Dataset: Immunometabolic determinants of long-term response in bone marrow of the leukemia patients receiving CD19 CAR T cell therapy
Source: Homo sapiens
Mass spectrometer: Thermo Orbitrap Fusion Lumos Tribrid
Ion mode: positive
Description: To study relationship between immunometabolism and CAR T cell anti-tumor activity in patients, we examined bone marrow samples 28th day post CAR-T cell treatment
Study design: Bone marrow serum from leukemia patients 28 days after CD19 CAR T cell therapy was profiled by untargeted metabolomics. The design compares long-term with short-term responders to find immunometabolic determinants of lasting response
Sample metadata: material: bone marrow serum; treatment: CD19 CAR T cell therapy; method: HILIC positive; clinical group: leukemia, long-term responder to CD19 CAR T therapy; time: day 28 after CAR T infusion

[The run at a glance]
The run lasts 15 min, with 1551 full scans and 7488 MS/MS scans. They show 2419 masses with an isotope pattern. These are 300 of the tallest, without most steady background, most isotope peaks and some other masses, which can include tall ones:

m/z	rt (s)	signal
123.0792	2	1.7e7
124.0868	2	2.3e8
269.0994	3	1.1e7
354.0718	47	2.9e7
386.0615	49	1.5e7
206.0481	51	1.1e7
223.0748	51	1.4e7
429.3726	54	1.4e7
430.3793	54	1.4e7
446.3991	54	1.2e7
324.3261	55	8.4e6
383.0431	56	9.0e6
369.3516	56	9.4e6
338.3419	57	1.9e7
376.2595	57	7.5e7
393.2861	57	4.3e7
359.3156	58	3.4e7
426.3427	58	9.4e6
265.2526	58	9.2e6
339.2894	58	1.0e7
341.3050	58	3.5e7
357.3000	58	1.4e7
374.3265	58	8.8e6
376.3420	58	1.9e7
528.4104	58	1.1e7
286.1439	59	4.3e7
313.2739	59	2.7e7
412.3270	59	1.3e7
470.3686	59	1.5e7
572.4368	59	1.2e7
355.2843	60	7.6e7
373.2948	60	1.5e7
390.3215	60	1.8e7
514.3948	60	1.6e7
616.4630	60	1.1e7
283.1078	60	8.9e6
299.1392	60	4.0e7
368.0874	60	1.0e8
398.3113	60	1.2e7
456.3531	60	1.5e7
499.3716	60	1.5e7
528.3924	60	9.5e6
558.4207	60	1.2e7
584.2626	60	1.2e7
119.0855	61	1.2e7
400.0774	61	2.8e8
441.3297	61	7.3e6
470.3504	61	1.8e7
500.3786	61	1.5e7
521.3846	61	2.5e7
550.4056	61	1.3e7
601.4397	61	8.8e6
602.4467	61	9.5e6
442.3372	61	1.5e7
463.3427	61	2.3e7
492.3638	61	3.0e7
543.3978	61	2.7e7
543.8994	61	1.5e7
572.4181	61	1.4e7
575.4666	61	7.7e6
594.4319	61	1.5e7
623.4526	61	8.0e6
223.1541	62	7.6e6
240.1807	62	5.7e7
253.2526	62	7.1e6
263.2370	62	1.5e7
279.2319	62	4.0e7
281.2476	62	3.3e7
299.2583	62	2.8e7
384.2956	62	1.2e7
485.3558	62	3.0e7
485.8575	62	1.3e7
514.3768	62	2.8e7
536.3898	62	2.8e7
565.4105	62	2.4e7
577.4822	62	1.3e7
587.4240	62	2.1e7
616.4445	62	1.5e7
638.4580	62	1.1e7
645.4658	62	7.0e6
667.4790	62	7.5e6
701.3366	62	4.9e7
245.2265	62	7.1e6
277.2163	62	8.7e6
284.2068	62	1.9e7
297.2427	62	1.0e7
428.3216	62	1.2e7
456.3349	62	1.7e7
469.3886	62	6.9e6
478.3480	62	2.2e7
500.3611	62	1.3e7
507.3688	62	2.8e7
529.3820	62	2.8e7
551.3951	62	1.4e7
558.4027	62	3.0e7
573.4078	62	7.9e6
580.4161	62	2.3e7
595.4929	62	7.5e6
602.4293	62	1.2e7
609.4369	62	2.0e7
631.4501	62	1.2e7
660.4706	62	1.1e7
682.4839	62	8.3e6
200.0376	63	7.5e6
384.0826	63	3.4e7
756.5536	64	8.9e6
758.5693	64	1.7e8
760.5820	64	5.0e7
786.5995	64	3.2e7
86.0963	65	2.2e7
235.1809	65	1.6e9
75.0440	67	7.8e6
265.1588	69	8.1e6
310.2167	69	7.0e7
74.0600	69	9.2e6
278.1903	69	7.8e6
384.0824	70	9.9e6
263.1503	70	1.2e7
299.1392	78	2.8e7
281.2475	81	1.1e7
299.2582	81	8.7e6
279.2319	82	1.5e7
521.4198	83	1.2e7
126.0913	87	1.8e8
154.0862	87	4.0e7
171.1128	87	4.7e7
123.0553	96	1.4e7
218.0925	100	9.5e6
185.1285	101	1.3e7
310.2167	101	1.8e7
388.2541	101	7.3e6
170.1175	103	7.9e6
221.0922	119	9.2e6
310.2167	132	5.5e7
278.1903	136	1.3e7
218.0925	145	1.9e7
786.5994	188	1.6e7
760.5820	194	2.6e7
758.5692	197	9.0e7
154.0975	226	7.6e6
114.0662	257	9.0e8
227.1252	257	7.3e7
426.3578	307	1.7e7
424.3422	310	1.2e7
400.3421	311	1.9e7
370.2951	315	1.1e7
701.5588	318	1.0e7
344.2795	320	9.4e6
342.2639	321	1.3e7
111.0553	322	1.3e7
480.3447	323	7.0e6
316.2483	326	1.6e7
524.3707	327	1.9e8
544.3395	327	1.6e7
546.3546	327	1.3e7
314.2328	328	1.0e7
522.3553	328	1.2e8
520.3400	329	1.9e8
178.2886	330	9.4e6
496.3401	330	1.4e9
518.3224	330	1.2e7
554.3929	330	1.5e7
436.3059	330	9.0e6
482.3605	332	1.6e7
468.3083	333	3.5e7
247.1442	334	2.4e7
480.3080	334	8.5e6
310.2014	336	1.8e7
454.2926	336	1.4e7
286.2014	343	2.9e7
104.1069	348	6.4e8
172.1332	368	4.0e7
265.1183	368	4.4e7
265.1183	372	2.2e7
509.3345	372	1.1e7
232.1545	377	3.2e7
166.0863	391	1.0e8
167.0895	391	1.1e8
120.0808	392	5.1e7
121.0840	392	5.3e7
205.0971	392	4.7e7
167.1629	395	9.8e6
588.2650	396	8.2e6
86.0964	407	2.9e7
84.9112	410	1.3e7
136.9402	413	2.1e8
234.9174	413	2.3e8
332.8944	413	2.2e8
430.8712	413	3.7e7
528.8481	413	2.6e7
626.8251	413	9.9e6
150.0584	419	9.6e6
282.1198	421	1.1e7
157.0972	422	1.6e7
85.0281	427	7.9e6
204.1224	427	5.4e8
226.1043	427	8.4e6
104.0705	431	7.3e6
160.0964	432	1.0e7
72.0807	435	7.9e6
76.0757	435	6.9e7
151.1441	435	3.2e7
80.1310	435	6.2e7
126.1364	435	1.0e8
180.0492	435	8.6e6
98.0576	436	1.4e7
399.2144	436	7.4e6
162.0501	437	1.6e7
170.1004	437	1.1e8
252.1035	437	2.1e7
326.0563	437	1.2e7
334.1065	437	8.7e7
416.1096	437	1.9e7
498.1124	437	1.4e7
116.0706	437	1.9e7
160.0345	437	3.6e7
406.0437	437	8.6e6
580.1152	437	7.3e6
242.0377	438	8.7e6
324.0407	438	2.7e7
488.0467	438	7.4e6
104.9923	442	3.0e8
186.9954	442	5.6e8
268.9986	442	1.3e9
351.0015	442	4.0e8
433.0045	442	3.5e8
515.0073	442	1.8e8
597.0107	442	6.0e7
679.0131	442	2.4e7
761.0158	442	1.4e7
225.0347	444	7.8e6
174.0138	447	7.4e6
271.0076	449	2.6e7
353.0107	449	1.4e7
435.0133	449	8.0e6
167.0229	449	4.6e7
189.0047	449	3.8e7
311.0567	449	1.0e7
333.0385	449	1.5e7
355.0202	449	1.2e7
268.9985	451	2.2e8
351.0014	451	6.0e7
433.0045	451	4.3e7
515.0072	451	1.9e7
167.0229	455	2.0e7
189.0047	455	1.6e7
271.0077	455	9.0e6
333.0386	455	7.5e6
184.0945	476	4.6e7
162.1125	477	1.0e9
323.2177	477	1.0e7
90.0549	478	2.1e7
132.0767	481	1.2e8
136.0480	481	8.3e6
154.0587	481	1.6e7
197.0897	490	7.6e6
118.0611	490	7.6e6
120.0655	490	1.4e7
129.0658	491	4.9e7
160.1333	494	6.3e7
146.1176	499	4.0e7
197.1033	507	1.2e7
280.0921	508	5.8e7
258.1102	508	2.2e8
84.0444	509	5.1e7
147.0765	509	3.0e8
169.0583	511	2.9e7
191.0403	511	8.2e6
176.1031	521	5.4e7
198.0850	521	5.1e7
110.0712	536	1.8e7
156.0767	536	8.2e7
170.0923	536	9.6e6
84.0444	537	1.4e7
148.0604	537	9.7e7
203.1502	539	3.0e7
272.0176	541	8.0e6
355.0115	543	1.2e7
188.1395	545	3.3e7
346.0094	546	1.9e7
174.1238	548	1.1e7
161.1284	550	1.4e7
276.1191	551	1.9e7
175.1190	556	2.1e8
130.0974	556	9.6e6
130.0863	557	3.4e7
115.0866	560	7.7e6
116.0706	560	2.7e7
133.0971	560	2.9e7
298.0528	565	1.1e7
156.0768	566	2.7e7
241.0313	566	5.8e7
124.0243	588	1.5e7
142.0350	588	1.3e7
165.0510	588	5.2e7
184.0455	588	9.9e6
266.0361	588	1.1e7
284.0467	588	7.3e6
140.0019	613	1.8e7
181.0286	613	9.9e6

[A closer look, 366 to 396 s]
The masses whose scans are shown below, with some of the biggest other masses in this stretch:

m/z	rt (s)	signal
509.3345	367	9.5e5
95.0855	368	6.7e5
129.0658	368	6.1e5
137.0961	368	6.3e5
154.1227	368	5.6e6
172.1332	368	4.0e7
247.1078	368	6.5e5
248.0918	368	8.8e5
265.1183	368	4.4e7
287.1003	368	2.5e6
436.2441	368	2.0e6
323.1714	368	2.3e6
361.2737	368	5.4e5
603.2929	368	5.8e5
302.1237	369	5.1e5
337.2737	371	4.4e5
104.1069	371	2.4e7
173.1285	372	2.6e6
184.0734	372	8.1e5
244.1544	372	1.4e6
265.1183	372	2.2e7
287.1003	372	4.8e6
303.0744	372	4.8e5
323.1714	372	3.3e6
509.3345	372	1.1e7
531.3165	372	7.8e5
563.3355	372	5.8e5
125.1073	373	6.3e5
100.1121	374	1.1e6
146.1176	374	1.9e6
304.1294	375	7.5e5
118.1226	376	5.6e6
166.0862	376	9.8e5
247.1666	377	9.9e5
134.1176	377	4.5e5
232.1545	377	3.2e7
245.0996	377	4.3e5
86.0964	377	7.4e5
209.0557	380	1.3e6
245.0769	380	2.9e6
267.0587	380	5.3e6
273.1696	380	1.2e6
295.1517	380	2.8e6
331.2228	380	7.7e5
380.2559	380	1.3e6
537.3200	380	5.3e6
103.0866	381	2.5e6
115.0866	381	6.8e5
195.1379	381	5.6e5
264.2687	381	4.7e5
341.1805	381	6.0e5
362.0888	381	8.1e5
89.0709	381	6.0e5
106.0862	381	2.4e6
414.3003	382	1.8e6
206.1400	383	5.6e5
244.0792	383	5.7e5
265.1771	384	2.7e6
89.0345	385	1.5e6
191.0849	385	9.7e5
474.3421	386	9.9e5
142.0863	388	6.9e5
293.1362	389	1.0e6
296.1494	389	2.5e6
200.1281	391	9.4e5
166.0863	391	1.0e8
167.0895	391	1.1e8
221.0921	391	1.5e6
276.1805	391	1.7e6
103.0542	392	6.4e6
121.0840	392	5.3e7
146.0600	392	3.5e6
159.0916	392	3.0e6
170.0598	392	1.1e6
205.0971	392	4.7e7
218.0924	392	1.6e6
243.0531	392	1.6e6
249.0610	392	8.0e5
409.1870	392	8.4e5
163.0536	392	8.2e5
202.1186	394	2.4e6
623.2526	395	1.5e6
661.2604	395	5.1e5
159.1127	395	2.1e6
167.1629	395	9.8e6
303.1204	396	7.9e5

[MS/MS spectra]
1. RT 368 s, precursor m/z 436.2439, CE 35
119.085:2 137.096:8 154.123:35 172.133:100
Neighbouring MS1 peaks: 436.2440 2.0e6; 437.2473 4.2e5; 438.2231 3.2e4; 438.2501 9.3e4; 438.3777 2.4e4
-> Tentative formulas, best first: C22H34N3O6+ 0.82. If right, neutral C22H33N3O6, [M+H]+. If C22H34N3O6+: fragments: 172.133 C9H18NO2+, 154.123 C9H16NO+, 137.096 C9H13O+. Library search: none.

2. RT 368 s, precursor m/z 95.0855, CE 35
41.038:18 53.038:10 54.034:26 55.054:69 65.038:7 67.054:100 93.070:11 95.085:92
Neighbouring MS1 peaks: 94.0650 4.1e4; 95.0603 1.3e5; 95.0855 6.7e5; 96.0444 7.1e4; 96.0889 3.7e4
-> Ion formula C7H11+; adduct and structure open. May be an in-source fragment.
Annotated peaks:
- 41.038 = C3H5+
- 53.038 = C4H5+
- 55.054 = C4H7+
- 65.038 = C5H5+
- 67.054 = C5H7+
- 95.085 = C7H11+ precursor

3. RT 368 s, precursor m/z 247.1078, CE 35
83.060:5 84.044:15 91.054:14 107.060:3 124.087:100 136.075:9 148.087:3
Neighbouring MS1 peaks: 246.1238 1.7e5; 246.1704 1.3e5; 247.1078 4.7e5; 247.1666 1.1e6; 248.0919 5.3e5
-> Ion formula C13H15N2O3+; adduct and structure open. Another ion of the same compound would help confirm this. Some main peaks are unassigned, so the spectrum may be mixed. The spectrum may be mixed.

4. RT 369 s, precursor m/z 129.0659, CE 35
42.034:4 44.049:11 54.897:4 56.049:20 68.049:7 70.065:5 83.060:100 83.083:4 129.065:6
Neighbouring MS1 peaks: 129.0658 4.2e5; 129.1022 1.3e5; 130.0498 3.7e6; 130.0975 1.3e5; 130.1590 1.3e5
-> Likely formula C5H8N2O2 ([M+H]+, ion C5H9N2O2+). Class: Carboxylic acids and derivatives.
Possible structures for C5H8N2O2 [M+H]+ (probability):
- 3-methyl-4,5-dihydro-1H-pyrazole-5-carboxylic acid, CC1=NNC(C(=O)O)C1: 0.09
- 2-Amino-4-cyanobutanoic acid, N#CCCC(N)C(=O)O: 0.06
- 2-methyl-4,5-dihydro-1H-imidazole-5-carboxylic acid, CC1=NCC(C(=O)O)N1: 0.05
- 1,4,5,6-tetrahydropyridazine-6-carboxylic acid, O=C(O)C1CCC=NN1: 0.04
- something else: 0.76
Annotated peaks:
- 44.049 = C2H6N+
- 56.049 = C3H6N+
- 68.049 = C4H6N+
- 70.065 = C4H8N+
- 83.060 = C4H7N2+
- 129.065 = C5H9N2O2+ precursor

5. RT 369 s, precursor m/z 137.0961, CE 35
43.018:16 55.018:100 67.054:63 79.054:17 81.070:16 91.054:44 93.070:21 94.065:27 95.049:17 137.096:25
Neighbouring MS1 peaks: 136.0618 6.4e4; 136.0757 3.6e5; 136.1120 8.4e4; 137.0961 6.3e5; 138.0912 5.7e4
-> Ion formula C9H13O+; adduct and structure open. May be an in-source fragment.
Annotated peaks:
- 43.018 = C2H3O+
- 55.018 = C3H3O+
- 67.054 = C5H7+
- 79.054 = C6H7+
- 81.070 = C6H9+
- 91.054 = C7H7+
- 93.070 = C7H9+
- 95.049 = C6H7O+
- 137.096 = C9H13O+ precursor

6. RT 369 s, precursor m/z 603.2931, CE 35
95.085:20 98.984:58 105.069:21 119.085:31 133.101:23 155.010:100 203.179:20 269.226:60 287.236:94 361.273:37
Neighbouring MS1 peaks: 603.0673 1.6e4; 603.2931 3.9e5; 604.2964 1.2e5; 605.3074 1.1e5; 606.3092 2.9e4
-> Best ion formula, uncertain: C29H48O11P+.
Annotated peaks:
- 95.085 = C7H11+
- 98.984 = H4O4P+
- 105.069 = C8H9+
- 119.085 = C9H11+
- 133.101 = C10H13+
- 155.010 = C3H8O5P+
- 203.179 = C15H23+
- 269.226 = C20H29+
- 287.236 = C20H31O+
- 361.273 = C23H37O3+

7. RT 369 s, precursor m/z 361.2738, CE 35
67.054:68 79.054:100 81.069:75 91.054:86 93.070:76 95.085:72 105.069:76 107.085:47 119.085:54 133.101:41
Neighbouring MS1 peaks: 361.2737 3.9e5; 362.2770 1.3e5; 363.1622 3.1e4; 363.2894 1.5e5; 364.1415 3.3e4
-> Elutes with scan 6, which has this ion among its fragments, so it may be a piece broken off in the ion source. Going by this scan only: Ion formula C23H37O3+; adduct and structure open.
Annotated peaks:
- 67.054 = C5H7+
- 79.054 = C6H7+
- 81.069 = C6H9+
- 91.054 = C7H7+
- 93.070 = C7H9+
- 95.085 = C7H11+
- 105.069 = C8H9+
- 107.085 = C8H11+
- 119.085 = C9H11+
- 133.101 = C10H13+

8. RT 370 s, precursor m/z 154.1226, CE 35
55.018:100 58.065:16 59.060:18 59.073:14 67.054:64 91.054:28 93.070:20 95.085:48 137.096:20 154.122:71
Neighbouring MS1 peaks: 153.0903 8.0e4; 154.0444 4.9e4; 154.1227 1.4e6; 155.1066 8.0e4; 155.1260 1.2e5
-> Ion formula C9H16NO+; adduct and structure open. Class: Carboxylic acids and derivatives.
Annotated peaks:
- 55.018 = C3H3O+
- 58.065 = C3H8N+
- 67.054 = C5H7+
- 91.054 = C7H7+
- 93.070 = C7H9+
- 95.085 = C7H11+
- 137.096 = C9H13O+
- 154.122 = C9H16NO+ precursor

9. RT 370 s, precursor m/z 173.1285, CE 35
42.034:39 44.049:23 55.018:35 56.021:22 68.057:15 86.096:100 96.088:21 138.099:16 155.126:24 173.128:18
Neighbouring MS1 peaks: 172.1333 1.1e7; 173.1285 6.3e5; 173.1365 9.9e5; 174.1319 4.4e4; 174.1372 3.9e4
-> Likely formula C8H16N2O2 ([M+H]+, ion C8H17N2O2+). The spectrum may be mixed.
Possible structures for C8H16N2O2 [M+H]+ (probability):
- CC(N)=NC(CC(C)C)C(=O)O (in silico): 0.11
- something else: 0.89
Annotated peaks:
- 42.034 = C2H4N+
- 44.049 = C2H6N+
- 55.018 = C3H3O+
- 86.096 = C5H12N+
- 173.128 = C8H17N2O2+ precursor

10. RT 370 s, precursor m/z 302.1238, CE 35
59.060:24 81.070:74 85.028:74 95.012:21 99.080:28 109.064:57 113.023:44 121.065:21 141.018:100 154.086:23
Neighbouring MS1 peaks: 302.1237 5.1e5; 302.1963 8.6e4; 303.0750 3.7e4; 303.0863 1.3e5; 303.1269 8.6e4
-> Ion formula C13H20NO7+; adduct and structure open.
Annotated peaks:
- 81.070 = C6H9+
- 85.028 = C4H5O2+
- 95.012 = C5H3O2+
- 99.080 = C6H11O+
- 109.064 = C7H9O+
- 113.023 = C5H5O3+
- 121.065 = C8H9O+
- 141.018 = C6H5O4+
- 154.086 = C8H12NO2+

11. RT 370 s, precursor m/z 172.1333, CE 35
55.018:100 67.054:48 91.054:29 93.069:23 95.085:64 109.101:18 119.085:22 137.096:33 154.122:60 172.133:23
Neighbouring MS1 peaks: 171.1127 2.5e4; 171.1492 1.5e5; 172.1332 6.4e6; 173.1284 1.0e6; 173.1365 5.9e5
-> gabapentin, C9H17NO2, [M+H]+, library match (level 2). SMILES NCC1(CC(=O)O)CCCCC1 Isomers are not excluded. Compound class: Carboxylic acids and derivatives.
Annotated peaks:
- 55.018 = C3H3O+
- 67.054 = C5H7+
- 91.054 = C7H7+
- 93.069 = C7H9+
- 95.085 = C7H11+
- 109.101 = C8H13+
- 119.085 = C9H11+
- 137.096 = C9H13O+
- 154.122 = C9H16NO+
- 172.133 = C9H18NO2+ precursor

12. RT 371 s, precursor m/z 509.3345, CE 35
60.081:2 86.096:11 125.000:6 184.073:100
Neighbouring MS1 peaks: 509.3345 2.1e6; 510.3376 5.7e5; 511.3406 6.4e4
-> Ion formula C24H50N2O7P+; adduct and structure open.
Possible structures for C24H49N2O7P [M+H]+ (probability):
- CCCCCCCCCCCCCCCC(=O)NC(COP(=O)([O-])OCC[N+](C)(C)C)C(=O)O: 0.14
- something else: 0.86
Annotated peaks:
- 86.096 = C5H12N+
- 125.000 = C2H6O4P+
- 184.073 = C5H15NO4P+

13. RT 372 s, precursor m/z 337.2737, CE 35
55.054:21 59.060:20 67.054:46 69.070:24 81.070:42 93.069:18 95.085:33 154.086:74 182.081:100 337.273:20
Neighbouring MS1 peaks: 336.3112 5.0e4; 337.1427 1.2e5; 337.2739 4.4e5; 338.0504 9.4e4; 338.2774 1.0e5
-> Ion formula C21H37O3+; adduct and structure open.
Annotated peaks:
- 55.054 = C4H7+
- 67.054 = C5H7+
- 69.070 = C5H9+
- 81.070 = C6H9+
- 93.069 = C7H9+
- 95.085 = C7H11+
- 337.273 = C21H37O3+ precursor

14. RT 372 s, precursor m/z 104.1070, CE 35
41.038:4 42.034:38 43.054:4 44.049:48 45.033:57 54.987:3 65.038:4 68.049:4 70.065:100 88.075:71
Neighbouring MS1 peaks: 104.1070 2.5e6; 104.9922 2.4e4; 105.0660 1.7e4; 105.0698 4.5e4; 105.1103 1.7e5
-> Ion formula C5H14NO+; adduct and structure open. Class: Organonitrogen compounds.
Annotated peaks:
- 42.034 = C2H4N+
- 44.049 = C2H6N+
- 45.033 = C2H5O+
- 70.065 = C4H8N+
- 88.075 = C4H10NO+

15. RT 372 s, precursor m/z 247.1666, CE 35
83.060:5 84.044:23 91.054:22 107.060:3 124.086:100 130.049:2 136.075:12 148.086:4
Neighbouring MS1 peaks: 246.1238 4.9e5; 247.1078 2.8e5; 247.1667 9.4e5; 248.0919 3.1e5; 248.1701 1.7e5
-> Ion formula C12H19N6+; adduct and structure open. Another ion of the same compound would help confirm this.
Annotated peaks:
- 83.060 = C4H7N2+
- 91.054 = C7H7+
- 124.086 = C6H10N3+
- 148.086 = C8H10N3+

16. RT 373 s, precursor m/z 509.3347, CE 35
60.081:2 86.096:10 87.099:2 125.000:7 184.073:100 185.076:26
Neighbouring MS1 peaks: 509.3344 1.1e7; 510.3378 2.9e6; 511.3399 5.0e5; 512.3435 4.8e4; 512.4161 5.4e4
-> Ion formula C24H50N2O7P+; adduct and structure open.
Annotated peaks:
- 86.096 = C5H12N+
- 125.000 = C2H6O4P+
- 184.073 = C5H15NO4P+

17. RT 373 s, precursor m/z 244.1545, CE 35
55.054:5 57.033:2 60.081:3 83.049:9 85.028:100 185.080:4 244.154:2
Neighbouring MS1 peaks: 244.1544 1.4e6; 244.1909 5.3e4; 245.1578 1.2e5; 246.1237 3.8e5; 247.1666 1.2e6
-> CAR 5:1, C12H22NO4, [M]+ (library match). The chain is known only by its carbons and double bonds. Compound class: acylcarnitine.
Annotated peaks:
- 55.054 = C4H7+
- 57.033 = C3H5O+
- 60.081 = C3H10N+
- 83.049 = C5H7O+
- 85.028 = C4H5O2+
- 185.080 = C9H13O4+
- 244.154 = C12H22NO4+ precursor

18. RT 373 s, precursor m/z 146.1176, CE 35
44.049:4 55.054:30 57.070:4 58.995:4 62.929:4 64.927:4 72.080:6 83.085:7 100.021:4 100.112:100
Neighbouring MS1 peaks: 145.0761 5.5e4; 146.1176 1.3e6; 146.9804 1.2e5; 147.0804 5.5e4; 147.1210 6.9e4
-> Ion formula C7H16NO2+; adduct and structure open. Class: Carboxylic acids and derivatives.
Annotated peaks:
- 55.054 = C4H7+
- 57.070 = C4H9+
- 72.080 = C4H10N+
- 83.085 = C6H11+
- 100.112 = C6H14N+

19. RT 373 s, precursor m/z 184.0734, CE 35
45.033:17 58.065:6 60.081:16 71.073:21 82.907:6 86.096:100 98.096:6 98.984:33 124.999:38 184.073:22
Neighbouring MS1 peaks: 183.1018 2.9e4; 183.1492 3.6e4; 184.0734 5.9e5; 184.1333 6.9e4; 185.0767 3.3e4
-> Ion formula C5H15NO4P+; adduct and structure open.
Annotated peaks:
- 45.033 = C2H5O+
- 58.065 = C3H8N+
- 60.081 = C3H10N+
- 86.096 = C5H12N+
- 98.984 = H4O4P+
- 124.999 = C2H6O4P+
- 184.073 = C5H15NO4P+ precursor

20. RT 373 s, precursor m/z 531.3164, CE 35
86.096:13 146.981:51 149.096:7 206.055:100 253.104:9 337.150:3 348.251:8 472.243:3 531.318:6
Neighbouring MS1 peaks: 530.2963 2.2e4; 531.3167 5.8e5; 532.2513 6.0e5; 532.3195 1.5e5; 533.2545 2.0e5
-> [M+Na]+ of C24H49N2O7P; a weak lead is CCCCCCCCCCCCCCCC(=O)NC(COP(=O)([O-])OCC[N+](C)(C)C)C(=O)O or something close to it.
Annotated peaks:
- 86.096 = C5H12N+
- 146.981 = C2H5NaO4P+
- 149.096 = C10H13O+
- 206.055 = C5H14NNaO4P+
- 531.318 = C24H49N2NaO7P+ precursor

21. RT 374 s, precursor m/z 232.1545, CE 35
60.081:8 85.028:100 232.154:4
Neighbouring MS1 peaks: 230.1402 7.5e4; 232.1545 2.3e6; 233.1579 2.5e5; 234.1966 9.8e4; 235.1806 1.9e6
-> Ion formula C11H22NO4+; adduct and structure open. Class: Fatty Acyls.
Annotated peaks:
- 60.081 = C3H10N+
- 85.028 = C4H5O2+
- 232.154 = C11H22NO4+ precursor

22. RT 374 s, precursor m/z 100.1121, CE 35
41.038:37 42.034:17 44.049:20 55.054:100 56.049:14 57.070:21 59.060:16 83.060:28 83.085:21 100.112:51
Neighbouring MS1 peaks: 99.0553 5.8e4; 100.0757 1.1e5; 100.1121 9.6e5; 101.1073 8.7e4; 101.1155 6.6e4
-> Appears at about the same time as scan 18, whose fragments include this mass, so it may be a piece formed before the scan. Going by this scan only: Ion formula C6H14N+; adduct and structure open. May be an in-source fragment.
Annotated peaks:
- 41.038 = C3H5+
- 42.034 = C2H4N+
- 44.049 = C2H6N+
- 55.054 = C4H7+
- 56.049 = C3H6N+
- 57.070 = C4H9+
- 83.085 = C6H11+
- 100.112 = C6H14N+ precursor

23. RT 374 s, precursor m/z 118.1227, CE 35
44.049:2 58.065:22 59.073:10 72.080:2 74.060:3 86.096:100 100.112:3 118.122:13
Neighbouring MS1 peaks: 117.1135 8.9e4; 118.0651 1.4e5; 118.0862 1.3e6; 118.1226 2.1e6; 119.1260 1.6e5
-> Ion formula C6H16NO+; adduct and structure open.
Annotated peaks:
- 58.065 = C3H8N+
- 86.096 = C5H12N+
- 118.122 = C6H16NO+ precursor

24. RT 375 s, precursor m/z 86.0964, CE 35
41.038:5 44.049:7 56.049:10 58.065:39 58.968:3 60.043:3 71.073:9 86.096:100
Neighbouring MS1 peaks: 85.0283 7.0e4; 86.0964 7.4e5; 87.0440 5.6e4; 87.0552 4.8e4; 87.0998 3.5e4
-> Ion formula C5H12N+; adduct and structure open.
Annotated peaks:
- 41.038 = C3H5+
- 44.049 = C2H6N+
- 56.049 = C3H6N+
- 58.065 = C3H8N+
- 86.096 = C5H12N+ precursor

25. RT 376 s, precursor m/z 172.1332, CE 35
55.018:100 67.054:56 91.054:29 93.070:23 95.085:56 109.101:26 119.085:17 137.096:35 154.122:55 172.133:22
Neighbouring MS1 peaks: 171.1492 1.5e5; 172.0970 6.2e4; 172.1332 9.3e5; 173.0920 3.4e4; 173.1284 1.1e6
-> [M+H]+ of gabapentin (C9H17NO2); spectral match. NCC1(CC(=O)O)CCCCC1. (Organic acids and derivatives > Carboxylic acids and derivatives).
Annotated peaks:
- 55.018 = C3H3O+
- 67.054 = C5H7+
- 91.054 = C7H7+
- 93.070 = C7H9+
- 95.085 = C7H11+
- 109.101 = C8H13+
- 119.085 = C9H11+
- 137.096 = C9H13O+
- 154.122 = C9H16NO+
- 172.133 = C9H18NO2+ precursor

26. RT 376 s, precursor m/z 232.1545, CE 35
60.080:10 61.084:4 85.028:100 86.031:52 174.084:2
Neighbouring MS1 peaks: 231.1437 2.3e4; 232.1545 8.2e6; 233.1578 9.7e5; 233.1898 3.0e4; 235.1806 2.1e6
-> CAR 4:0, C11H21NO4, [M+H]+ (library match). Belongs to acylcarnitine.
Annotated peaks:
- 60.080 = C3H10N+
- 85.028 = C4H5O2+

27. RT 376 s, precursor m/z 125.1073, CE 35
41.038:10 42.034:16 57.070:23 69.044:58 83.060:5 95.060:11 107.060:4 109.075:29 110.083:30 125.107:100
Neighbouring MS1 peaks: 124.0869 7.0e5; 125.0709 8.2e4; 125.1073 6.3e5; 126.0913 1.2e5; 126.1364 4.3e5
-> Ion formula C7H13N2+; adduct and structure open. Class: Azoles.
Annotated peaks:
- 41.038 = C3H5+
- 42.034 = C2H4N+
- 57.070 = C4H9+
- 69.044 = C3H5N2+
- 83.060 = C4H7N2+
- 95.060 = C5H7N2+
- 109.075 = C6H9N2+
- 125.107 = C7H13N2+ precursor

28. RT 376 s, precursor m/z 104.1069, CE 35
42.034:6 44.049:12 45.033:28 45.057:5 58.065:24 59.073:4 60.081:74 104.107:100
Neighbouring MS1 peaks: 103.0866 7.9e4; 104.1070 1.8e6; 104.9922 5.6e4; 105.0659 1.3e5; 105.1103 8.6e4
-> Level 2: Choline | C5H14NO | [M]+ | C[N+](C)(C)CCO Isomers are not excluded. Compound class: Organic nitrogen compounds / Organonitrogen compounds.
Annotated peaks:
- 42.034 = C2H4N+
- 44.049 = C2H6N+
- 45.033 = C2H5O+
- 58.065 = C3H8N+ dimethyliminium
- 60.081 = C3H10N+ protonated trimethylamine
- 104.107 = C5H14NO+ precursor

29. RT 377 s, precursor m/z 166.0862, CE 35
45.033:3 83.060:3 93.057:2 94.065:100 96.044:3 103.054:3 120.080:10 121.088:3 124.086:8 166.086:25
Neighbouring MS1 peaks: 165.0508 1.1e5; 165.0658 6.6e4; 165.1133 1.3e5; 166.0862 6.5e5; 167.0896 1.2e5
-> Ion formula C9H12NO2+; adduct and structure open.
Possible structures for C9H12NO2 [M]+ (probability):
- Cc1cc[n+](C(C)C(=O)O)cc1 (in silico): 0.05
- Cc1cccc[n+]1C(C)C(=O)O (in silico): 0.04
- 3-(4-methylpyridin-1-ium-1-yl)propanoic acid, Cc1cc[n+](CCC(=O)O)cc1: 0.04
- 2-(3-methylpyridin-1-ium-1-yl)propanoic acid, Cc1ccc[n+](C(C)C(=O)O)c1: 0.04
- something else: 0.83
Annotated peaks:
- 94.065 = C6H8N+
- 120.080 = C8H10N+
- 166.086 = C9H12NO2+ precursor

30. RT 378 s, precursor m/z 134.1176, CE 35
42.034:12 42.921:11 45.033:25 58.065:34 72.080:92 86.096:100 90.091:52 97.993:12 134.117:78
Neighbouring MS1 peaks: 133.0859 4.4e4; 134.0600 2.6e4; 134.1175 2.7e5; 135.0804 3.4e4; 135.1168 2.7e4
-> Ion formula C6H16NO2+; adduct and structure open. Class: Organonitrogen compounds.
Possible structures (probability):
- bis(2-hydroxyethyl)-dimethylazanium, C[N+](C)(CCO)CCO as [M]+: 0.25
- diethyl-hydroxy-(2-hydroxyethyl)azanium, CC[N+](O)(CC)CCO as [M]+: 0.11
- Ethyl diethanolamine, CCN(CCO)CCO as [M]+: 0.04
- something else: 0.60
Annotated peaks:
- 42.034 = C2H4N+
- 45.033 = C2H5O+
- 58.065 = C3H8N+
- 72.080 = C4H10N+
- 86.096 = C5H12N+
- 90.091 = C4H12NO+
- 134.117 = C6H16NO2+ precursor

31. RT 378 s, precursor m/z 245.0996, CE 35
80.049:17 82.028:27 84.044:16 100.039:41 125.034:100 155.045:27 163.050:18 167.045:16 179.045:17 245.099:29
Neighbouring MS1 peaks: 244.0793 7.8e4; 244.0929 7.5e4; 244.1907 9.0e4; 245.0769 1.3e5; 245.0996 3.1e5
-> Low-mass fragments fit 125.034 C5H5N2O2+, 100.039 C4H6NO2+, 84.044 C4H6NO+, 82.028 C4H4NO+, 80.049 C5H6N+. Often a marker: 84.044 (glutamate or glutamine fragment); isomers are possible. No formula scored well. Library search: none.

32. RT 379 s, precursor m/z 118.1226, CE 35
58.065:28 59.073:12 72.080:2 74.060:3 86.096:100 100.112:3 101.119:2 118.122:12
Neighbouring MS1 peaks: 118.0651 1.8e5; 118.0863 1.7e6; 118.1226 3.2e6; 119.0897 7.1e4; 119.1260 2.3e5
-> Ion formula C6H16NO+; adduct and structure open.
Annotated peaks:
- 58.065 = C3H8N+
- 86.096 = C5H12N+
- 118.122 = C6H16NO+ precursor

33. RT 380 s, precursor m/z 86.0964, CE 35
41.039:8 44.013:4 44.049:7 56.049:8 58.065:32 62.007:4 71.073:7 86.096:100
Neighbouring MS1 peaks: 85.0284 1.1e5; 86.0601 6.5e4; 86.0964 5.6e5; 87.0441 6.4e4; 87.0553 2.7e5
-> Ion formula C5H12N+; adduct and structure open.
Annotated peaks:
- 41.039 = C3H5+
- 44.049 = C2H6N+
- 56.049 = C3H6N+
- 58.065 = C3H8N+
- 86.096 = C5H12N+ precursor

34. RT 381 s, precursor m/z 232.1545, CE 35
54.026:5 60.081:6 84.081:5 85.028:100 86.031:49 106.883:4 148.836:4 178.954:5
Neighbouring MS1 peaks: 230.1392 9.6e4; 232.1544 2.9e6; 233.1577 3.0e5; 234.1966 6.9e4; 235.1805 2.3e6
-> Ion formula C11H22NO4+; adduct and structure open. Class: Fatty Acyls.
Annotated peaks:
- 60.081 = C3H10N+
- 84.081 = C5H10N+
- 85.028 = C4H5O2+

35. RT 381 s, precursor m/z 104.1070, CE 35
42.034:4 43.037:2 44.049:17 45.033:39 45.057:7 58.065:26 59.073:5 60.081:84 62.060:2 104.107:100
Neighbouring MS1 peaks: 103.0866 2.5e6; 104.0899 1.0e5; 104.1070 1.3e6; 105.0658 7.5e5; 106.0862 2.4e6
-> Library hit: Choline; C5H14NO; [M]+; C[N+](C)(C)CCO. Regioisomers cannot be ruled out by MS2. Belongs to Organic nitrogen compounds > Organonitrogen compounds.
Annotated peaks:
- 42.034 = C2H4N+
- 44.049 = C2H6N+
- 45.033 = C2H5O+
- 58.065 = C3H8N+ dimethyliminium
- 60.081 = C3H10N+ protonated trimethylamine
- 104.107 = C5H14NO+ precursor

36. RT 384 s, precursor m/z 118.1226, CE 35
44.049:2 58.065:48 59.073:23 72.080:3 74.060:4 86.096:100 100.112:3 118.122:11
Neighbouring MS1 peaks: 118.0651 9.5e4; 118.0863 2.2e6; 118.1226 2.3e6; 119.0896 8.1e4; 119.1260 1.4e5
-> Ion formula C6H16NO+; adduct and structure open.
Possible structures for C6H15NO [M+H]+ (probability):
- N,N-diethylethanamine oxide, CC[N+]([O-])(CC)CC: 0.11
- something else: 0.89
Annotated peaks:
- 58.065 = C3H8N+
- 86.096 = C5H12N+
- 118.122 = C6H16NO+ precursor

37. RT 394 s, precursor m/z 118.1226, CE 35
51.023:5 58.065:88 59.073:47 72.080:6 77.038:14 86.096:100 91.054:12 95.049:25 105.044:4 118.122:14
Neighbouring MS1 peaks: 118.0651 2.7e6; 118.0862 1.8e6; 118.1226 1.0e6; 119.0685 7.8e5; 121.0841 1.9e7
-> Ion formula C6H16NO+; adduct and structure open.
Possible structures for C6H15NO [M+H]+ (probability):
- N,N-diethylethanamine oxide, CC[N+]([O-])(CC)CC: 0.10
- something else: 0.90
Annotated peaks:
- 58.065 = C3H8N+
- 72.080 = C4H10N+
- 86.096 = C5H12N+
- 118.122 = C6H16NO+ precursor

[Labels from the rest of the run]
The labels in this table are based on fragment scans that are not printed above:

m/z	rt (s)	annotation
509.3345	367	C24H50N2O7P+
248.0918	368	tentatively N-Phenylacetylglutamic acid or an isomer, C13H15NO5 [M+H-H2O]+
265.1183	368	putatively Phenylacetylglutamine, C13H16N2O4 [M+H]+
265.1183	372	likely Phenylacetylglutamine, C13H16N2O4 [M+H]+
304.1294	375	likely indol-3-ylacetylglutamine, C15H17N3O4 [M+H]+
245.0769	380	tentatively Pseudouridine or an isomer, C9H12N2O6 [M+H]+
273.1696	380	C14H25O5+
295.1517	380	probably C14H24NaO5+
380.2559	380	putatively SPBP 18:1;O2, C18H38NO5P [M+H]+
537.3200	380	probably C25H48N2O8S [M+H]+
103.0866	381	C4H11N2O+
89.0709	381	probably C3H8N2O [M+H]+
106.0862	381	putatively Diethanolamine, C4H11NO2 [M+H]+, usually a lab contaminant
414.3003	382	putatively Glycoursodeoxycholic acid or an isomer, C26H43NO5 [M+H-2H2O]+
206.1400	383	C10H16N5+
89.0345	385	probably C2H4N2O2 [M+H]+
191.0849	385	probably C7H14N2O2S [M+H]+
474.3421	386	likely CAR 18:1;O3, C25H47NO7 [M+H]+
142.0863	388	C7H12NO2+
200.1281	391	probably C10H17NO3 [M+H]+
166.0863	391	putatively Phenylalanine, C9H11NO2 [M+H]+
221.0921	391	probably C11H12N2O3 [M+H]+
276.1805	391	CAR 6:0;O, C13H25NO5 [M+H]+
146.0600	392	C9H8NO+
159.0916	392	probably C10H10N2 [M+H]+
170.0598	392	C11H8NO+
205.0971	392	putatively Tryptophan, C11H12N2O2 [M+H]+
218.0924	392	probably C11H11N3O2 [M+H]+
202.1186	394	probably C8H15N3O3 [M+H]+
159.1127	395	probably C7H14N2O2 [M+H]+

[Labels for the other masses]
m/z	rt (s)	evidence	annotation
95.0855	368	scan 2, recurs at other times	C7H11+ (perhaps background, or a peak's tail)
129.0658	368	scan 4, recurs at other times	probably C5H8N2O2 [M+H]+ (perhaps background, or a peak's tail)
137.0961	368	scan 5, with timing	C9H13O+, probably an in-source fragment of the molecule that gives 172.1332 (putatively gabapentin)
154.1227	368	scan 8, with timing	probably [M+H-H2O]+ of the molecule that gives 172.1332 (putatively gabapentin)
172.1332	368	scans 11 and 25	putatively gabapentin, C9H17NO2 [M+H]+
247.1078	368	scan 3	probably C13H15N2O3+ (the spectrum may be mixed)
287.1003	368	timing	probably [M+Na]+ of the molecule that gives 265.1183 (putatively Phenylacetylglutamine)
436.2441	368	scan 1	not assigned
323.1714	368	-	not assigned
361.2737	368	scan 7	C23H37O3+
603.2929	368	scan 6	tentatively C29H48O11P+
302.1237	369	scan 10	C13H20NO7+
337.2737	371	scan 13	C21H37O3+
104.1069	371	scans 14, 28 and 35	putatively Choline, C5H14NO [M]+
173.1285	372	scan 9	probably C8H16N2O2 [M+H]+ (the spectrum may be mixed)
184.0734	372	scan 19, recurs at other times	C5H15NO4P+ (perhaps background, or a peak's tail)
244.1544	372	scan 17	putatively CAR 5:1, C12H22NO4 [M]+
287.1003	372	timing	probably [M+Na]+ of the molecule that gives 265.1183 (likely Phenylacetylglutamine)
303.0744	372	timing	probably [M+K]+ of the molecule that gives 265.1183 (likely Phenylacetylglutamine)
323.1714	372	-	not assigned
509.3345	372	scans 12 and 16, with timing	probably [M+H]+ of the molecule that gives 531.3165 (C24H49N2O7P)
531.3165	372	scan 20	tentatively CCCCCCCCCCCCCCCC(=O)NC(COP(=O)([O-])OCC[N+](C)(C)C)C(=O)O or an isomer, C24H49N2O7P [M+Na]+
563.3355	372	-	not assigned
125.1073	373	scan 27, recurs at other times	C7H13N2+ (perhaps background, or a peak's tail)
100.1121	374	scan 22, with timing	C6H14N+, probably an in-source fragment of the molecule that gives 146.1176 (C7H16NO2+)
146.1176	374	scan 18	C7H16NO2+
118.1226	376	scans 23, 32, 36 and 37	C6H16NO+
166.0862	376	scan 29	C9H12NO2+
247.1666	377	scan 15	probably C12H19N6+
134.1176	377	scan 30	C6H16NO2+
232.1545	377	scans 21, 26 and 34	putatively CAR 4:0, C11H21NO4 [M+H]+
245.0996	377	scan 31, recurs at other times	not assigned (perhaps background, or a peak's tail)
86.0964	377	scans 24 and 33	C5H12N+
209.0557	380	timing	probably [M+H-2H2O]+ of the molecule that gives 245.0769 (tentatively Pseudouridine or an isomer)
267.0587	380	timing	probably [M+Na]+ of the molecule that gives 245.0769 (tentatively Pseudouridine or an isomer)
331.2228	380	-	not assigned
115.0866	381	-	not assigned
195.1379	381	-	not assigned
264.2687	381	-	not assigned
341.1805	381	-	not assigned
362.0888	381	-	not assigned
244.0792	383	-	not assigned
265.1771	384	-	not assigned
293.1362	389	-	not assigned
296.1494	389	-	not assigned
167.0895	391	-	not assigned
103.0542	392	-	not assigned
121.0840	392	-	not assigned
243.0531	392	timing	probably [M+K]+ of the molecule that gives 205.0971 (putatively Tryptophan)
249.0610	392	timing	probably [M+2Na-H]+ of the molecule that gives 205.0971 (putatively Tryptophan)
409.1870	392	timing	probably [2M+H]+ of the molecule that gives 205.0971 (putatively Tryptophan)
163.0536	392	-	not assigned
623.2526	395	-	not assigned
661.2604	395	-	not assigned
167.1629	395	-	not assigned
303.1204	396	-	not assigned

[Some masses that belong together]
- At 368 s, 3 masses probably come from one molecule, putatively gabapentin (C9H17NO2): 172.1332 [M+H]+, 154.1227 [M+H-H2O]+ and 137.0961 fragment.
- At 368 s, 2 masses probably come from one molecule, putatively Phenylacetylglutamine (C13H16N2O4): 265.1183 [M+H]+ and 287.1003 [M+Na]+.
- At 372 s, 3 masses probably come from one molecule, likely Phenylacetylglutamine (C13H16N2O4): 265.1183 [M+H]+, 287.1003 [M+Na]+ and 303.0744 [M+K]+.
- At 372 s, 2 masses probably come from one molecule, tentatively CCCCCCCCCCCCCCCC(=O)NC(COP(=O)([O-])OCC[N+](C)(C)C)C(=O)O or an isomer (C24H49N2O7P): 531.3165 [M+Na]+ and 509.3345 [M+H]+.
- At 380 s, 3 masses probably come from one molecule, tentatively Pseudouridine or an isomer (C9H12N2O6): 245.0769 [M+H]+, 267.0587 [M+Na]+ and 209.0557 [M+H-2H2O]+.
- At 392 s, 4 masses probably come from one molecule, putatively Tryptophan (C11H12N2O2): 205.0971 [M+H]+, 243.0531 [M+K]+, 249.0610 [M+2Na-H]+ and 409.1870 [2M+H]+.